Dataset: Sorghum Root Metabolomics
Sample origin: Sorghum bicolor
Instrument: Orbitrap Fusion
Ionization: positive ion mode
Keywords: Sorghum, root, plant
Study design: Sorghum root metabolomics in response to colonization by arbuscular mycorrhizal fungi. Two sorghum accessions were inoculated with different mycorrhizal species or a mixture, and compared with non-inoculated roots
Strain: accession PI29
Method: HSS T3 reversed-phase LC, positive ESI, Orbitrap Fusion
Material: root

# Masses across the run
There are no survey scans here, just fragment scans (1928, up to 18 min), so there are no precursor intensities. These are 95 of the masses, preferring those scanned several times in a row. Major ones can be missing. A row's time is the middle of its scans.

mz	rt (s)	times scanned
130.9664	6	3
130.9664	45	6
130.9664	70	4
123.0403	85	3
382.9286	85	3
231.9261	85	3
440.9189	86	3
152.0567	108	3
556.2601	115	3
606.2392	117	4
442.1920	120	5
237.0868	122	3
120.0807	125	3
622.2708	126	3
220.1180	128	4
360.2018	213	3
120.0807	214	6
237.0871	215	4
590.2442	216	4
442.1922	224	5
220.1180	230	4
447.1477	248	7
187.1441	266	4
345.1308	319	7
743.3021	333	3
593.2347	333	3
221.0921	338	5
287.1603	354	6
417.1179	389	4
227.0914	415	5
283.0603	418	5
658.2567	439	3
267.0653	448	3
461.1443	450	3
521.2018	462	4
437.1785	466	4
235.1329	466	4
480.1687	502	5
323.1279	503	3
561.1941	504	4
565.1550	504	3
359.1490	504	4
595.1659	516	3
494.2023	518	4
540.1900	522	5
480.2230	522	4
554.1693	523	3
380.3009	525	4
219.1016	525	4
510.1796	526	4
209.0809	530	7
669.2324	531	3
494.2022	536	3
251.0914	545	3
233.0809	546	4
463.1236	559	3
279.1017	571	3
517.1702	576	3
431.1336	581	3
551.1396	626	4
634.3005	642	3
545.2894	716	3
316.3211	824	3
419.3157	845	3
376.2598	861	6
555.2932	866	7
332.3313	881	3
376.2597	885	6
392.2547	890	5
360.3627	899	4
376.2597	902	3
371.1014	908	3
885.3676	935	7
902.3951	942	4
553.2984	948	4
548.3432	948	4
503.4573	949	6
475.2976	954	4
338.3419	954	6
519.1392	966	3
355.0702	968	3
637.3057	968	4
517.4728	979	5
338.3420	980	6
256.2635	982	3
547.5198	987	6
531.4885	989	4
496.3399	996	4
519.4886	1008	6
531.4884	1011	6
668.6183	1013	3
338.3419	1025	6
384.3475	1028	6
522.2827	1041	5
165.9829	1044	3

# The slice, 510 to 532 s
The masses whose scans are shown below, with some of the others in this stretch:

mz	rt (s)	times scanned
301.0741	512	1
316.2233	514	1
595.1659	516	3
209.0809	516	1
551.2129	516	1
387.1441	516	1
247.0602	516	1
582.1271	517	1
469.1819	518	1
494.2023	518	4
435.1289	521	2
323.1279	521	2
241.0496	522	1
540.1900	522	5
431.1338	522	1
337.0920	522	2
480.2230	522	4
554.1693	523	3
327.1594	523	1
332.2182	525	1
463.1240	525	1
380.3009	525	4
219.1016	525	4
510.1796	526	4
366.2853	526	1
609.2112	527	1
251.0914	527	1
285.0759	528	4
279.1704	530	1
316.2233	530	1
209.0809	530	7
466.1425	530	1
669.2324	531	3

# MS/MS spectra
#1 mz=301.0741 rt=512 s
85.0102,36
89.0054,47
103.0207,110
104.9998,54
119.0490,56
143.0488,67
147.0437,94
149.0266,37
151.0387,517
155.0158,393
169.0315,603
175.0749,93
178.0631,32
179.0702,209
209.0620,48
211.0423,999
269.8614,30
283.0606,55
Ion formula C13H17O6S+; adduct and structure open.
Peak formulas, by exact mass:
- 211.0423 = C10H11O3S+ (loss of C3H6O3)
- 209.0620 = C11H13O2S+ (loss of C2H4O4)
- 179.0702 = C10H11O3+
- 175.0749 = C11H11O2+
- 169.0315 = C8H9O2S+
- 155.0158 = C7H7O2S+
- 151.0387 = C8H7O3+
- 147.0437 = C9H7O2+
- 143.0488 = C10H7O+
- 119.0490 = C8H7O+
- 104.9998 = C3H5O2S+
- 103.0207 = C4H7OS+
- 89.0054 = C3H5OS+

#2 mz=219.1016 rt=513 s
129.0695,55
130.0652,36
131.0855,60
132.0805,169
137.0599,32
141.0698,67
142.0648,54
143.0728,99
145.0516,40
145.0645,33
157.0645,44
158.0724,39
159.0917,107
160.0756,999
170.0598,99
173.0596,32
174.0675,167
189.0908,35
Ion formula C13H15O3+; adduct and structure open. A better scan would help confirm this. Much of the strong signal is not assigned to this ion.

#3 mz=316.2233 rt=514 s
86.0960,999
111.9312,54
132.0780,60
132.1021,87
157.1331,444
[M+H]+ of C15H29N3O4; a weak lead is Ala-Ile-Leu, CCC(C)C(NC(=O)C(C)N)C(=O)NC(CC(C)C)C(=O)O or something close to it.
Peak formulas, by exact mass:
- 157.1331 = C8H17N2O+
- 132.1021 = C6H14NO2+
- 86.0960 = C5H12N+

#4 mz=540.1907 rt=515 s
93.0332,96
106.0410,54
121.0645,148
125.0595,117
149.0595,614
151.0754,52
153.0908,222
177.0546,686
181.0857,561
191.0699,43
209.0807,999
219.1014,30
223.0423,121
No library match. Formula candidates: C25H36NO8P2+ 0.11. Low-mass fragments fit 153.0908 C9H13O2+, 125.0595 C7H9O2+, 121.0645 C8H9O+, 93.0332 C6H5O+.

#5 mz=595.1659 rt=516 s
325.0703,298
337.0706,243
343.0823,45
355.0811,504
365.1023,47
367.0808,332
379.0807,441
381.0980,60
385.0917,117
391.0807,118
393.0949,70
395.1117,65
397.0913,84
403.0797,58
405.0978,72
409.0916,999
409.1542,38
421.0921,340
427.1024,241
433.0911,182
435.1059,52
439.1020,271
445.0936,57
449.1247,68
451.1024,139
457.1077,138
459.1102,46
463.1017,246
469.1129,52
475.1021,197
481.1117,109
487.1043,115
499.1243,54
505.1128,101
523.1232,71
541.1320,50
Ion formula C27H31O15+; adduct and structure open.

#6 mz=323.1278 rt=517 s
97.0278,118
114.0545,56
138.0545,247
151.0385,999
Ion formula C20H19O4+; adduct and structure open. A better scan would help confirm this.
Peak formulas, by exact mass:
- 151.0385 = C8H7O3+
- 97.0278 = C5H5O2+

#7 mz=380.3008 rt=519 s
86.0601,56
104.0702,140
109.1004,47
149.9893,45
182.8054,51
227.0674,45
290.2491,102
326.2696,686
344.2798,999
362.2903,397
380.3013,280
Ion C19H42NO6+, likely [M+H]+ of C19H41NO6; structure open.

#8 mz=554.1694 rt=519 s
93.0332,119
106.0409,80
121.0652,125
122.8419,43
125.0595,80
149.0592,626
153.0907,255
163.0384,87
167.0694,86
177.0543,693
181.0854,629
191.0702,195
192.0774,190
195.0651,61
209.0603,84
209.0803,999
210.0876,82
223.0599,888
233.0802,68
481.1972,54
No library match. Formula: undetermined. Low-mass fragments fit 153.0907 C9H13O2+, 125.0595 C7H9O2+, 93.0332 C6H5O+.

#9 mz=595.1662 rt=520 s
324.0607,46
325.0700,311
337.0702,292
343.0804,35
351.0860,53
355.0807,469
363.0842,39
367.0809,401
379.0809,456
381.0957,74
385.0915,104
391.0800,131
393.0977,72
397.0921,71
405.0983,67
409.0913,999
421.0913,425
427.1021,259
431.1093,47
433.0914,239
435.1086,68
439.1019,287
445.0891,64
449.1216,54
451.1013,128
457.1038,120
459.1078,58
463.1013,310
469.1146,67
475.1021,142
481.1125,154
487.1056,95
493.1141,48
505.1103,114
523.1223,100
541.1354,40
Ion formula C27H31O15+; adduct and structure open.
Peak formulas, by exact mass:
- 523.1223 = C27H23O11+
- 505.1103 = C27H21O10+
- 487.1056 = C20H23O14+
- 481.1125 = C25H21O10+
- 475.1021 = C26H19O9+
- 463.1013 = C25H19O9+
- 451.1013 = C24H19O9+
- 449.1216 = C25H21O8+
- 445.0891 = C25H17O8+
- 433.0914 = C24H17O8+
- 427.1021 = C22H19O9+
- 385.0915 = C20H17O8+
- 381.0957 = C21H17O7+
- 367.0809 = C20H15O7+
- 355.0807 = C19H15O7+
- 351.0860 = C20H15O6+
- 337.0702 = C19H13O6+
- 325.0700 = C18H13O6+

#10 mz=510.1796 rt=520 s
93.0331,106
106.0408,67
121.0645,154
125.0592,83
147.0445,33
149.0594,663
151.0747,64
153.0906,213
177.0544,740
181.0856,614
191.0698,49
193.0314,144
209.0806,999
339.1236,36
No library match. Formula: undetermined. Low-mass fragments fit 153.0906 C9H13O2+, 151.0747 C9H11O2+, 125.0592 C7H9O2+, 121.0645 C8H9O+, 93.0331 C6H5O+.

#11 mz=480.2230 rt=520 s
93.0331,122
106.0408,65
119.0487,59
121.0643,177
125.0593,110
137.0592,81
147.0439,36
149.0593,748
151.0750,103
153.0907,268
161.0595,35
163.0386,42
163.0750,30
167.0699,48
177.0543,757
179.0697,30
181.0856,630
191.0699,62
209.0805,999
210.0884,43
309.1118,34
Ion C24H34NO9+, likely [M+NH4]+ of C24H30O9; structure open.
Peak formulas, by exact mass:
- 209.0805 = C11H13O4+
- 191.0699 = C11H11O3+
- 181.0856 = C10H13O3+
- 177.0543 = C10H9O3+
- 167.0699 = C9H11O3+
- 163.0386 = C9H7O3+
- 153.0907 = C9H13O2+
- 151.0750 = C9H11O2+
- 149.0593 = C9H9O2+
- 137.0592 = C8H9O2+
- 125.0593 = C7H9O2+
- 121.0643 = C8H9O+
- 119.0487 = C8H7O+
- 93.0331 = C6H5O+

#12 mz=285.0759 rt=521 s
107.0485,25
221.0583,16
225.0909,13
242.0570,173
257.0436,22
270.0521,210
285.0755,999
[M+H]+ of C16H12O5; a weak lead is Acacetin, COc1ccc(-c2cc(=O)c3c(O)cc(O)cc3o2)cc1 or something close to it.
Peak formulas, by exact mass:
- 285.0755 = precursor
- 270.0521 = C15H10O5+•
- 257.0436 = C14H9O5+ (loss of C2H4)
- 242.0570 = C14H10O4+•
- 221.0583 = C15H9O2+ (loss of CH2O2 + H2O)
- 107.0485 = C7H7O+
Candidates for C16H12O5 [M+H]+, with the chance of each:
- Acacetin, COc1ccc(-c2cc(=O)c3c(O)cc(O)cc3o2)cc1, p=0.21
- Genkwanin, COc1cc(O)c2c(=O)cc(-c3ccc(O)cc3)oc2c1, p=0.08
- none of these, p=0.71

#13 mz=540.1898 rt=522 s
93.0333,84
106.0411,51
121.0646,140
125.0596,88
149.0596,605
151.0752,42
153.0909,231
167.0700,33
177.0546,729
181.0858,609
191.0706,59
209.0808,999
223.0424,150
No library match. Formula: undetermined. Low-mass fragments fit 153.0909 C9H13O2+, 125.0596 C7H9O2+, 121.0646 C8H9O+, 93.0333 C6H5O+.

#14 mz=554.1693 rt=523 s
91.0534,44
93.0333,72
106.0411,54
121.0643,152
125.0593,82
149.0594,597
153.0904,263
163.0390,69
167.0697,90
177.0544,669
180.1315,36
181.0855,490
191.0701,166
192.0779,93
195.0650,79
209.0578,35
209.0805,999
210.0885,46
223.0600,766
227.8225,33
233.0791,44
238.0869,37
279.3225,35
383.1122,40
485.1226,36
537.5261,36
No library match. Formula candidates: C25H32NO11S+ 0.38. Low-mass fragments fit 167.0697 C9H11O3+, 153.0904 C9H13O2+, 125.0593 C7H9O2+, 121.0643 C8H9O+, 93.0333 C6H5O+.

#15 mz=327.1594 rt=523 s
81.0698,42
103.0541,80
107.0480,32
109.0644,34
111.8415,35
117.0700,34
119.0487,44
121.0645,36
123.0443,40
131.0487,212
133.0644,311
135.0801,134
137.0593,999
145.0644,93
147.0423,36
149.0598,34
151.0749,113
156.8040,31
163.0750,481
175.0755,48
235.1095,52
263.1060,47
Ion formula C20H23O4+; adduct and structure open.
Peak formulas, by exact mass:
- 263.1060 = C18H15O2+
- 175.0755 = C11H11O2+
- 163.0750 = C10H11O2+
- 151.0749 = C9H11O2+
- 145.0644 = C10H9O+
- 137.0593 = C8H9O2+
- 135.0801 = C9H11O+
- 133.0644 = C9H9O+
- 131.0487 = C9H7O+
- 119.0487 = C8H7O+
- 103.0541 = C8H7+
- 81.0698 = C6H9+

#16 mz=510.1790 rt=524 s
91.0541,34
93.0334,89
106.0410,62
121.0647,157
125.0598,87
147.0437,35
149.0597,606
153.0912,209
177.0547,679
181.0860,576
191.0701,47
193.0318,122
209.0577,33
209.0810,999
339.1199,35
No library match. Formula: undetermined. Low-mass fragments fit 121.0647 C8H9O+, 93.0334 C6H5O+.

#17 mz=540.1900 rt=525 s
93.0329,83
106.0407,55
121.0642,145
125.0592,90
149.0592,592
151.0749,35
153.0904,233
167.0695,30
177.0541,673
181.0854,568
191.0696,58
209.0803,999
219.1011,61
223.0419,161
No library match. Formula candidates: C25H34NO10S+ 0.47; C19H35NNaO15+ 0.21. Low-mass fragments fit 153.0904 C9H13O2+, 125.0592 C7H9O2+, 121.0642 C8H9O+, 93.0329 C6H5O+.

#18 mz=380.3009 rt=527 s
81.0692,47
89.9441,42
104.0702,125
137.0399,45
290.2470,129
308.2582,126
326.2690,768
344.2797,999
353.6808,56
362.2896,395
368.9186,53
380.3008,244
Ion C19H42NO6+, likely [M+H]+ of C19H41NO6; structure open.

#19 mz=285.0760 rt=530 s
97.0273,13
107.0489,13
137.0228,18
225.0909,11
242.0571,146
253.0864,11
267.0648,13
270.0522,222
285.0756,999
[M+H]+ of C16H12O5; a weak lead is Acacetin, COc1ccc(-c2cc(=O)c3c(O)cc(O)cc3o2)cc1 or something close to it.
Peak formulas, by exact mass:
- 285.0756 = precursor
- 270.0522 = C15H10O5+•
- 267.0648 = C16H11O4+ (loss of H2O)
- 242.0571 = C14H10O4+•
- 137.0228 = C7H5O3+
- 107.0489 = C7H7O+
- 97.0273 = C5H5O2+
Candidates for C16H12O5 [M+H]+, with the chance of each:
- Acacetin, COc1ccc(-c2cc(=O)c3c(O)cc(O)cc3o2)cc1, p=0.21
- Genkwanin, COc1cc(O)c2c(=O)cc(-c3ccc(O)cc3)oc2c1, p=0.08
- none of these, p=0.71

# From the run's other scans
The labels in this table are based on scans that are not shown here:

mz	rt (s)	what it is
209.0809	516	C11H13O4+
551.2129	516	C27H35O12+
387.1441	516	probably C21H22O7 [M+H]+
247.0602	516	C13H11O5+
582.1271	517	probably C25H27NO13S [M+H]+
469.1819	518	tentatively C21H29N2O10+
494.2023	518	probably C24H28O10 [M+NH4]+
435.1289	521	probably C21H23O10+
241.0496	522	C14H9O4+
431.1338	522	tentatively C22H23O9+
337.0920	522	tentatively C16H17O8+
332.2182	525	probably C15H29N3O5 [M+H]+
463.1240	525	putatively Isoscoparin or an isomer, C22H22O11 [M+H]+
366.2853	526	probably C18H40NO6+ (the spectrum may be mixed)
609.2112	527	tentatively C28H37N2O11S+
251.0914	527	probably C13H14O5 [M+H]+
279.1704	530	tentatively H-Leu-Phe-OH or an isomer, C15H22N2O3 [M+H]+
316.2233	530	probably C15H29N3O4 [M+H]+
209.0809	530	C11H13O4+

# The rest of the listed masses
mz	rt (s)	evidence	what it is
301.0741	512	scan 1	C13H17O6S+
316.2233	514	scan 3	tentatively Ala-Ile-Leu or an isomer, C15H29N3O4 [M+H]+
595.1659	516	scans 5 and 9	probably C27H31O15+
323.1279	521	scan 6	probably C20H19O4+
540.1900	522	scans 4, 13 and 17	unlabelled
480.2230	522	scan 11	probably C24H30O9 [M+NH4]+
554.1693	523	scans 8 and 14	unlabelled
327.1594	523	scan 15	C20H23O4+
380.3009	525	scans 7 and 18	probably C19H41NO6 [M+H]+
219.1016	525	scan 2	probably C13H15O3+ (the spectrum may be mixed)
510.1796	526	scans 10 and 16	unlabelled
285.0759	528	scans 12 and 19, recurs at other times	tentatively Acacetin or an isomer, C16H12O5 [M+H]+ (perhaps background, or a peak's tail)
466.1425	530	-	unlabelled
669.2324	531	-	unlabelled